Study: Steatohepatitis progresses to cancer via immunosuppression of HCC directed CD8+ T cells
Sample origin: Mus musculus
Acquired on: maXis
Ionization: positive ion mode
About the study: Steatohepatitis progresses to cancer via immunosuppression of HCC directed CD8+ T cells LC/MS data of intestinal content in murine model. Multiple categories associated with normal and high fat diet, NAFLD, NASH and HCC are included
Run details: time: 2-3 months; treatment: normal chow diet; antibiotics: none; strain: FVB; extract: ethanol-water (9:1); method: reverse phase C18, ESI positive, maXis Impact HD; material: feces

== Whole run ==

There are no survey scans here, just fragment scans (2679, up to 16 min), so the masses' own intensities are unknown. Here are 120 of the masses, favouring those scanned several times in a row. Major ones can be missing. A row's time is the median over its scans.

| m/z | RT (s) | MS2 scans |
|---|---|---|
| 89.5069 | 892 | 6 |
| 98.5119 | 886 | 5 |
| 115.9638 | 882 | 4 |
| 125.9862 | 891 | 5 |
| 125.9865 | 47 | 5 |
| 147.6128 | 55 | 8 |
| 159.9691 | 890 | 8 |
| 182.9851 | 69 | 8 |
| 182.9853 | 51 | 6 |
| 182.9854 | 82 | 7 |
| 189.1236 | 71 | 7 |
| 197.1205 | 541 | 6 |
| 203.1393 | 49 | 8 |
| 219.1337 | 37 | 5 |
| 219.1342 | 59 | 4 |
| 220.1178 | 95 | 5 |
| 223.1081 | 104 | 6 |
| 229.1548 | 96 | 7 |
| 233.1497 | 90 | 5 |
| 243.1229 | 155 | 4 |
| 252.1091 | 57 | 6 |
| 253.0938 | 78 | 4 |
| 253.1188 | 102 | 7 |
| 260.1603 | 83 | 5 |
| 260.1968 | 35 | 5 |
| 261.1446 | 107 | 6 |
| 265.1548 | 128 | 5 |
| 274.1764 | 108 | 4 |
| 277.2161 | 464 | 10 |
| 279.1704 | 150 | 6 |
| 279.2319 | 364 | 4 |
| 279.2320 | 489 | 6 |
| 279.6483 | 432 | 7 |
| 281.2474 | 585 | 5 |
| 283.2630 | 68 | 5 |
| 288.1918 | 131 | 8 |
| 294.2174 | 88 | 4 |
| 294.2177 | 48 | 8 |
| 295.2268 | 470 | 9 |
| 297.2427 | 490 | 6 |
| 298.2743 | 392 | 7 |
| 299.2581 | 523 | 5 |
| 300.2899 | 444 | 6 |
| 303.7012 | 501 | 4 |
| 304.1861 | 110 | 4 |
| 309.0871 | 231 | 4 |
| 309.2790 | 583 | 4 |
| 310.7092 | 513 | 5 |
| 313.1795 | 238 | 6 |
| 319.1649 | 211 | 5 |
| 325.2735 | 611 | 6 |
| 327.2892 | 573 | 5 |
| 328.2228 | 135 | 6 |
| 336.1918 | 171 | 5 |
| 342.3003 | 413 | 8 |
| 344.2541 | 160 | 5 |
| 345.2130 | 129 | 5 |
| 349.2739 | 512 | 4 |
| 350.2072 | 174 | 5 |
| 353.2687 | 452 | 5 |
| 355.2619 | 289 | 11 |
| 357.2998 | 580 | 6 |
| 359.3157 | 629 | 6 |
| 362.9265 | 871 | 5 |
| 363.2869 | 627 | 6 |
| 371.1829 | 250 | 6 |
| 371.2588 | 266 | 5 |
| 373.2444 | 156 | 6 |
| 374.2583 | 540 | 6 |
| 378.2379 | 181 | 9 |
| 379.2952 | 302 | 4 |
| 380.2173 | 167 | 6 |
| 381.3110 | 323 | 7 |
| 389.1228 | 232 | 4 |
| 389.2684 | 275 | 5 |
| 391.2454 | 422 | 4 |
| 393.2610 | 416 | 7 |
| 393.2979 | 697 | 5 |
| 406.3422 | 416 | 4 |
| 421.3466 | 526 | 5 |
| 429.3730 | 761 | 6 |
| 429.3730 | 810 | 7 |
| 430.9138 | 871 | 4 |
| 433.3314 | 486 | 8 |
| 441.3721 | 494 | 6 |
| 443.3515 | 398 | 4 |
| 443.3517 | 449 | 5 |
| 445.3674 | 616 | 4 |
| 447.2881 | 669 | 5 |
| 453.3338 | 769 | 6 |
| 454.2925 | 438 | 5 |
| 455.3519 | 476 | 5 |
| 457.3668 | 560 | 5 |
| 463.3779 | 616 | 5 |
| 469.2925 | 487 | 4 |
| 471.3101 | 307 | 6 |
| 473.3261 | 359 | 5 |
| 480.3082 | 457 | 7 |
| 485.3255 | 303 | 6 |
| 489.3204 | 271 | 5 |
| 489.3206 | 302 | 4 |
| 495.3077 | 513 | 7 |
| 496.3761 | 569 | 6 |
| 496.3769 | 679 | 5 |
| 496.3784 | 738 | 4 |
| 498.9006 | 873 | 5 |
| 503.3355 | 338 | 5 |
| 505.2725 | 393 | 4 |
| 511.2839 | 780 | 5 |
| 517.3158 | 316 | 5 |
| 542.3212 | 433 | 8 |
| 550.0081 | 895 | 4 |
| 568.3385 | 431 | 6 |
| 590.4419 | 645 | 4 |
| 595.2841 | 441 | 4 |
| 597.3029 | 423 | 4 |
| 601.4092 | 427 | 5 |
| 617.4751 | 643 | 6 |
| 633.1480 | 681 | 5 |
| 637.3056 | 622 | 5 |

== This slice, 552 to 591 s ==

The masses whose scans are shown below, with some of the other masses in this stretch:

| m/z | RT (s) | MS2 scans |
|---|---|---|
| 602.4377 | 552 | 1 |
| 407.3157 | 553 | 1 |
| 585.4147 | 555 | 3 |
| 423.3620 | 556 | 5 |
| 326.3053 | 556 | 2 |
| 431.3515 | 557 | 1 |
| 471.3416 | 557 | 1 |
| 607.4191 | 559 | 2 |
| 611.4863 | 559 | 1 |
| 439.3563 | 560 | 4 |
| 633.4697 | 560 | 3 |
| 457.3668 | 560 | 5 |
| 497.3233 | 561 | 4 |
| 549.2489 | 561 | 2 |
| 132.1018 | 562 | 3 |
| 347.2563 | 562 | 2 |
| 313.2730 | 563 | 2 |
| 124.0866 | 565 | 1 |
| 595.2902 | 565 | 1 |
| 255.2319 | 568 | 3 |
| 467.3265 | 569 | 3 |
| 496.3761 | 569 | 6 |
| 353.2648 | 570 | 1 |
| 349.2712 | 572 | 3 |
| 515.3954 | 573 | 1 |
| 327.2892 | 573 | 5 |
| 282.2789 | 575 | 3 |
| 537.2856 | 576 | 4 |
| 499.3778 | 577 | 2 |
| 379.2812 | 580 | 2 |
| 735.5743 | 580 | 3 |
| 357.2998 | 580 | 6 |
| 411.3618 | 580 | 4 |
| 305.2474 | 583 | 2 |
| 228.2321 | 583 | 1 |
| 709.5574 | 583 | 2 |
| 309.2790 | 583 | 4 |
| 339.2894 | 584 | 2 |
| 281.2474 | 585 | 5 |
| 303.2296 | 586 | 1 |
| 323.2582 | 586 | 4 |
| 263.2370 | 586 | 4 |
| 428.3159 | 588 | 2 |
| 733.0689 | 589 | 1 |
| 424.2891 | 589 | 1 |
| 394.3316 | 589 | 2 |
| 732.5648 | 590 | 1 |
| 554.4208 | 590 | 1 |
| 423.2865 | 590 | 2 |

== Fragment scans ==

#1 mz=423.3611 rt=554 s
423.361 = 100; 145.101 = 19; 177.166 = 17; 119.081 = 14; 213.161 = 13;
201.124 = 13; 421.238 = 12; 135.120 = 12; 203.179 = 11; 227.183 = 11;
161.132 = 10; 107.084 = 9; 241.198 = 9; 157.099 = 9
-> Small ions: 161.132 C12H17+, 145.101 C11H13+, 119.081 C4H11N2O2+. No confident formula. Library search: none.

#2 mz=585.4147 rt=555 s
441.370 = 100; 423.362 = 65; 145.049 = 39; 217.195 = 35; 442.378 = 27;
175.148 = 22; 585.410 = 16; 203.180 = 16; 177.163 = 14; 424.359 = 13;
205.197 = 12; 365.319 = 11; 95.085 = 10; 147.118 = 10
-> Tentative composition C36H57O6+. Confidence 0.86.
Assigned peaks:
  585.410: C36H57O6+ (precursor)
  442.378: C30H50O2+•
  441.370: C30H49O2+
  423.362: C30H47O+
  365.319: C27H41+
  217.195: C16H25+
  203.180: C15H23+
  177.163: C13H21+
  175.148: C13H19+
  147.118: C11H15+
  145.049: C6H9O4+
  95.085: C7H11+

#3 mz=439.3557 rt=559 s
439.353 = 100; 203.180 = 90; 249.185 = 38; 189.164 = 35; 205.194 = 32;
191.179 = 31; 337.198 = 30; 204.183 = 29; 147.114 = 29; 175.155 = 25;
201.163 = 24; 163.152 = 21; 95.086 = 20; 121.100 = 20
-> Formula candidates: C30H47O2+ 0.47. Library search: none.

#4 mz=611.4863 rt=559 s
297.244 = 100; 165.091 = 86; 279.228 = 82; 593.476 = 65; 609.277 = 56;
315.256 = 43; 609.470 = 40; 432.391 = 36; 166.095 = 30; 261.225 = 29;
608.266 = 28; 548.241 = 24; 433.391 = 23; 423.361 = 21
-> Tentative composition C36H67O7+. A better scan would help confirm this. Some main peaks are unassigned, so the spectrum may be mixed.

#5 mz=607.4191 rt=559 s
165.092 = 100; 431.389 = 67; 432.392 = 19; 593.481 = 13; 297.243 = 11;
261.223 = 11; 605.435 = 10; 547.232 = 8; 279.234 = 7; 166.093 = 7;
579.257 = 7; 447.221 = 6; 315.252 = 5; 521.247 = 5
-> Tentative composition C35H59O8+. A better scan would help confirm this. Confidence 0.82.
Assigned peaks:
  431.389: C29H51O2+
  315.252: C18H35O4+
  297.243: C18H33O3+
  165.092: C10H13O2+

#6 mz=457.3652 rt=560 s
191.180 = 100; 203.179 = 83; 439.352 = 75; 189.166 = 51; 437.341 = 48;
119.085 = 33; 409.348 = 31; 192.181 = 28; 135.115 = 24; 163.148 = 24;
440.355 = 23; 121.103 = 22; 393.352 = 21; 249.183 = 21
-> Composition C30H49O3+; not identified further. A better scan would help confirm this.

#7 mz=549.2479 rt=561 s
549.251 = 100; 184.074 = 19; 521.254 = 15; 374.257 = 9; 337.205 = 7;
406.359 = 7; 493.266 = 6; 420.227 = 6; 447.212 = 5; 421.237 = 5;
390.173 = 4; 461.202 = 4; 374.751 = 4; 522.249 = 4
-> Neutral losses: CO to 521.254. No confident formula. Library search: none.

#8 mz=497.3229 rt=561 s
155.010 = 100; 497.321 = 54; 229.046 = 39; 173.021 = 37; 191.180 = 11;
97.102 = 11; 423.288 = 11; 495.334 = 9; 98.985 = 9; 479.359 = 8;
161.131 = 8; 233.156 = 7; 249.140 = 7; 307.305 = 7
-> Likely the lipid LPG O-18:1 (C24H49O8P, [M+H]+). Confidence 0.83.
Assigned peaks:
  497.321: C24H50O8P+ (precursor)
  423.288: C21H44O6P+
  229.046: C6H14O7P+
  191.180: C14H23+
  173.021: C3H10O6P+
  155.010: C3H8O5P+
  98.985: H4O4P+
  97.102: C7H13+

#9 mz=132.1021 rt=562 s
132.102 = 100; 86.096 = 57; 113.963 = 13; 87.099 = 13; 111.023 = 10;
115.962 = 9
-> [M+H]+ of C6H13NO2; a weak lead is Leucine, CC(C)CC(N)C(=O)O or something close to it. Confidence 0.55. Class: Carboxylic acids and derivatives.
Assigned peaks:
  132.102: C6H14NO2+ (precursor)
  86.096: C5H12N+

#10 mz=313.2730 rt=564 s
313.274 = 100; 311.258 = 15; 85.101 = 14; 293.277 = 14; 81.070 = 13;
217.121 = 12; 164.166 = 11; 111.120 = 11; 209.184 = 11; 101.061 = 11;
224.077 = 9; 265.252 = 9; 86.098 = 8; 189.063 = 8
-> Small ions: 85.101 C6H13+, 81.070 C6H9+. No confident formula. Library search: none.

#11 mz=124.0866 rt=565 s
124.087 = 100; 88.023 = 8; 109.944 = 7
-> Tentative composition C6H10N3+. A better scan would help confirm this.

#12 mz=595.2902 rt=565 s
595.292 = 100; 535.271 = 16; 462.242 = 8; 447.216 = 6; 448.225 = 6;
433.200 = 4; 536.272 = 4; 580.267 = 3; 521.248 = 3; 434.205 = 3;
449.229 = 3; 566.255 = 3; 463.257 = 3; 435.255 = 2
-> Tentative composition C35H39N4O5+. Confidence 0.56.
Assigned peaks:
  595.292: C35H39N4O5+ (precursor)
  580.267: C34H36N4O5+•
  535.271: C33H35N4O3+
  463.257: C28H35N2O4+
  462.242: C32H32NO2+
  449.229: C26H31N3O4+•
  435.255: C29H31N4+
  434.205: C25H28N3O4+

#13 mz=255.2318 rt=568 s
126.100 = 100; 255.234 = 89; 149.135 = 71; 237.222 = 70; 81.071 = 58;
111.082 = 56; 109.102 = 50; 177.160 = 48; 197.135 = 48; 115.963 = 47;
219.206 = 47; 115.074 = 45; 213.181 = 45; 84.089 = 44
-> Small ions: 109.102 C8H13+. No confident formula. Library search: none.

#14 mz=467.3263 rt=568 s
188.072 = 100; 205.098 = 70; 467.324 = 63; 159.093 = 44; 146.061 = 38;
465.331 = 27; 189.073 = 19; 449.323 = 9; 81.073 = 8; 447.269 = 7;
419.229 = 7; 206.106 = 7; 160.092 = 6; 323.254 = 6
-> Composition C29H43N2O3+; not identified further.

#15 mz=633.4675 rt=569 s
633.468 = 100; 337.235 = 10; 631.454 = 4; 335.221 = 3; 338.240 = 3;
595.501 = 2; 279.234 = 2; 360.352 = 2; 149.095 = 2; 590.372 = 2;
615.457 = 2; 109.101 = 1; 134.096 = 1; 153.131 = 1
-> Neutral losses: H2O to 615.457. Small ions: 134.096 C9H12N+, 109.101 C8H13+. No confident formula. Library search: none.

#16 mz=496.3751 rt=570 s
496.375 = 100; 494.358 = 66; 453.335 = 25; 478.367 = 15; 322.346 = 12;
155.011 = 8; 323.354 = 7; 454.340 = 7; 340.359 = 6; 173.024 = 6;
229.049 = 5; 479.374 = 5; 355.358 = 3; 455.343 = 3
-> Composition C25H55NO6P+; not identified further.

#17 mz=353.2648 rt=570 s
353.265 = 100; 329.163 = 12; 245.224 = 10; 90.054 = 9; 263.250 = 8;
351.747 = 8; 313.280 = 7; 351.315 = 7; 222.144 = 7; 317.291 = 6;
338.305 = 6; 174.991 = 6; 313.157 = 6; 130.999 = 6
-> Tentative composition C19H38NaO4+. Another ion of the same compound would help confirm this.

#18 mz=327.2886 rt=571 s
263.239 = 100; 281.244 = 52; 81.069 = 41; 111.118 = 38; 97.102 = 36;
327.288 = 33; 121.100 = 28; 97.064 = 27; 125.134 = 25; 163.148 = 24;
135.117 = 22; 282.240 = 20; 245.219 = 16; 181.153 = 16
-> Tentative composition C20H39O3+.

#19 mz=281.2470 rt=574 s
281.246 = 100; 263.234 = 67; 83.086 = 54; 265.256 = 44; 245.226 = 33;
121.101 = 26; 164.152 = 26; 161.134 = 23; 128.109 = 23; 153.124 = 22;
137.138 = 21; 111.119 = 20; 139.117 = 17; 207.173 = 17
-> Neutral losses: 2 H2O to 245.226. Small ions: 121.101 C9H13+, 83.086 C6H11+. No confident formula. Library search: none.

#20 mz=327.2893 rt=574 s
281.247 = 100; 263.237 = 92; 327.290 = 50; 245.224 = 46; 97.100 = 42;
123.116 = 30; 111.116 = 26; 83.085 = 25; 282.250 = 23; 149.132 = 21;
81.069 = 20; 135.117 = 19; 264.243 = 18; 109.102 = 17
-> Composition C20H39O3+; not identified further. Confidence 0.94. Class: Fatty Acyls.
Assigned peaks:
  327.290: C20H39O3+ (precursor)
  281.247: C18H33O2+
  263.237: C18H31O+
  149.132: C11H17+
  135.117: C10H15+
  123.116: C9H15+
  111.116: C8H15+
  83.085: C6H11+
  81.069: C6H9+

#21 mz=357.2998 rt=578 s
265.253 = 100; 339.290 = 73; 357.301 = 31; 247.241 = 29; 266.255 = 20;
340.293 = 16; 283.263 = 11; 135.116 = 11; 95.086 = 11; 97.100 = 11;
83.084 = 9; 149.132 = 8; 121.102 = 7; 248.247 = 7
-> Likely formula C21H40O4 ([M+H]+, ion C21H41O4+). Confidence 0.98. Class: Glycerolipids.
Assigned peaks:
  357.301: C21H41O4+ (precursor)
  339.290: C21H39O3+
  283.263: C18H35O2+
  265.253: C18H33O+
  247.241: C18H31+
  149.132: C11H17+
  135.116: C10H15+
  95.086: C7H11+

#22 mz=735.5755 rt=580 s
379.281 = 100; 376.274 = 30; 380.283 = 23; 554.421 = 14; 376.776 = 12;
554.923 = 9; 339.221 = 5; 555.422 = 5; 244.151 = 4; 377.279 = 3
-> Comes out with scan 21, and the two masses fit one molecule, C21H40O4, as [M+H]+ there and [2M+Na]+ here. The ion is then C42H80NaO8+.
Assigned peaks:
  379.281: C21H40NaO4+

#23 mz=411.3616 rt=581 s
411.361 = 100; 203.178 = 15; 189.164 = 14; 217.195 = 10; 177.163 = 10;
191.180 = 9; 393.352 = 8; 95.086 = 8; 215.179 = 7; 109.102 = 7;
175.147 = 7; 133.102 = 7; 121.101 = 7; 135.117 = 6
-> Composition C29H47O+; not identified further. Confidence 1.00. Class: Prenol lipids.
Assigned peaks:
  411.361: C29H47O+ (precursor)
  393.352: C29H45+
  217.195: C16H25+
  215.179: C16H23+
  203.178: C15H23+
  191.180: C14H23+
  189.164: C14H21+
  177.163: C13H21+
  135.117: C10H15+
  121.101: C9H13+
  109.102: C8H13+
  95.086: C7H11+

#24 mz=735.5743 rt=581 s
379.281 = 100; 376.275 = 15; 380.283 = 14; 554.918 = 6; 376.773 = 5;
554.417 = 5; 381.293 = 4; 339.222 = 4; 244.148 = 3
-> Comes out with scan 21, and the two masses fit one molecule, C21H40O4, as [M+H]+ there and [2M+Na]+ here. That would make the ion C42H80NaO8+.
Assigned peaks:
  379.281: C21H40NaO4+

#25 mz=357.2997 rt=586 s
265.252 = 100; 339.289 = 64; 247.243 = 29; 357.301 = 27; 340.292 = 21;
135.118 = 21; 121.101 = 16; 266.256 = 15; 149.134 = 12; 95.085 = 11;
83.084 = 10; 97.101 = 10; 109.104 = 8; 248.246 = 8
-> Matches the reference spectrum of MG 18:1: C21H40O4, ion [M+H]+. Belongs to monoacylglycerol.
Assigned peaks:
  357.301: C21H41O4+ (precursor)
  339.289: C21H39O3+
  265.252: C18H33O+
  135.118: C10H15+
  121.101: C9H13+
  97.101: C7H13+
  95.085: C7H11+
  83.084: C6H11+

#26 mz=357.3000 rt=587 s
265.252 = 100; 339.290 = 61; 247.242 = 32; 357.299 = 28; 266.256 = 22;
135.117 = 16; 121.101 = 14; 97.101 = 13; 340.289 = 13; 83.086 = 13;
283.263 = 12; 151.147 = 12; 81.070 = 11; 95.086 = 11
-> C21H40O4, seen as [M+H]+: MG 18:1. The chain is known only by its carbons and double bonds. Belongs to monoacylglycerol.
Assigned peaks:
  357.299: C21H41O4+ (precursor)
  339.290: C21H39O3+
  283.263: C18H35O2+
  265.252: C18H33O+
  247.242: C18H31+
  135.117: C10H15+
  121.101: C9H13+
  97.101: C7H13+
  95.086: C7H11+
  83.086: C6H11+
  81.070: C6H9+

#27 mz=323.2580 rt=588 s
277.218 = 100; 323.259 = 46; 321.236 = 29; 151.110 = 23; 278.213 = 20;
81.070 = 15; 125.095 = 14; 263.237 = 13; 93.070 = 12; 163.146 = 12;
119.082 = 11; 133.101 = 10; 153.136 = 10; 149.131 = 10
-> Composition C20H35O3+; not identified further.

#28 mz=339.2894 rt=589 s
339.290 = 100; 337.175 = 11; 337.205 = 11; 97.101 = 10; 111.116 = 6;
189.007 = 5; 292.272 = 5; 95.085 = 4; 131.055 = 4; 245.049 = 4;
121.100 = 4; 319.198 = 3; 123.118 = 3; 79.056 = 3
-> Appears at about the same time as scan 25, and together they fit one molecule, C21H40O4, as [M+H]+ there and [M+H-H2O]+ here. That would make the ion C21H39O3+.

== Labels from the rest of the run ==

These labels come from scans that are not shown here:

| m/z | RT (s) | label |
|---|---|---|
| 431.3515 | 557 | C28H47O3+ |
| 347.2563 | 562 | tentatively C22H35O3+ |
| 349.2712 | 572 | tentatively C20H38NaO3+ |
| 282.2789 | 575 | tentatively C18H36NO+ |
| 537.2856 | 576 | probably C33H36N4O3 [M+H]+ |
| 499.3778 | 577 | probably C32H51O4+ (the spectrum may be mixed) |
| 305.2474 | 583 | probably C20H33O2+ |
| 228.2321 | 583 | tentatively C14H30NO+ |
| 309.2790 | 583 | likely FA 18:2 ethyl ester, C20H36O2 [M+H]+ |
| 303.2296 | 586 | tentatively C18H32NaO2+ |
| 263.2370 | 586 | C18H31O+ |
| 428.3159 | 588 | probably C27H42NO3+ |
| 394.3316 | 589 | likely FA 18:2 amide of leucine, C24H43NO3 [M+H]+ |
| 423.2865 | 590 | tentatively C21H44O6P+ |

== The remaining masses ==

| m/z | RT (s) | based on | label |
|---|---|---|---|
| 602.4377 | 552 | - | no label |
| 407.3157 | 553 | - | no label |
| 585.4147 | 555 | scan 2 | tentatively C36H57O6+ |
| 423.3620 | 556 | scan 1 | no label |
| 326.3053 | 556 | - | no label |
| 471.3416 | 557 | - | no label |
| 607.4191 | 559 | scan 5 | tentatively C35H59O8+ |
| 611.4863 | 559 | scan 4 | tentatively C36H67O7+ (the spectrum may be mixed) |
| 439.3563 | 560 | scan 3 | no label |
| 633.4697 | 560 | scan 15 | no label |
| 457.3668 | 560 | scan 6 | probably C30H49O3+ |
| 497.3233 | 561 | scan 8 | likely LPG O-18:1, C24H49O8P [M+H]+ |
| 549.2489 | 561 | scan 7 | no label |
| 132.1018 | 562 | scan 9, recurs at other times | tentatively Leucine or an isomer, C6H13NO2 [M+H]+ (perhaps background, or a peak's tail) |
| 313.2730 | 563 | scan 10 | no label |
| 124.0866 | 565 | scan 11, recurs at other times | tentatively C6H10N3+ (perhaps background, or a peak's tail) |
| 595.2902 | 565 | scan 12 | tentatively C35H39N4O5+ |
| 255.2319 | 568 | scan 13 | no label |
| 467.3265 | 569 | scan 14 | probably C29H43N2O3+ |
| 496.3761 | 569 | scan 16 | probably C25H55NO6P+ |
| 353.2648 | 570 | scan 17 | tentatively C19H38NaO4+ |
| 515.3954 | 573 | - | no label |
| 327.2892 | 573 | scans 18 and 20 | tentatively C20H39O3+ |
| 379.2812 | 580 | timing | probably [M+Na]+ of the molecule that gives 357.2998 (putatively MG 18:1) |
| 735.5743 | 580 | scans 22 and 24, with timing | probably [2M+Na]+ of the molecule that gives 357.2998 (putatively MG 18:1) |
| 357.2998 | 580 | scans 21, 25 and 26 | putatively MG 18:1, C21H40O4 [M+H]+ |
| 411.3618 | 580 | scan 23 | C29H47O+ |
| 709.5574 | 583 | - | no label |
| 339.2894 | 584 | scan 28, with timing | probably [M+H-H2O]+ of the molecule that gives 357.2998 (putatively MG 18:1) |
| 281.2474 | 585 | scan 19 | no label |
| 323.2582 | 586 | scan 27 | probably C20H35O3+ |
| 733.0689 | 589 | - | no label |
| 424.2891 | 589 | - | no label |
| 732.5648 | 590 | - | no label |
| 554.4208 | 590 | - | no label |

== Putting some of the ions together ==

- At 580 s, 4 masses probably come from one molecule, putatively MG 18:1 (C21H40O4): 357.2998 [M+H]+, 379.2812 [M+Na]+, 339.2894 [M+H-H2O]+ and 735.5743 [2M+Na]+.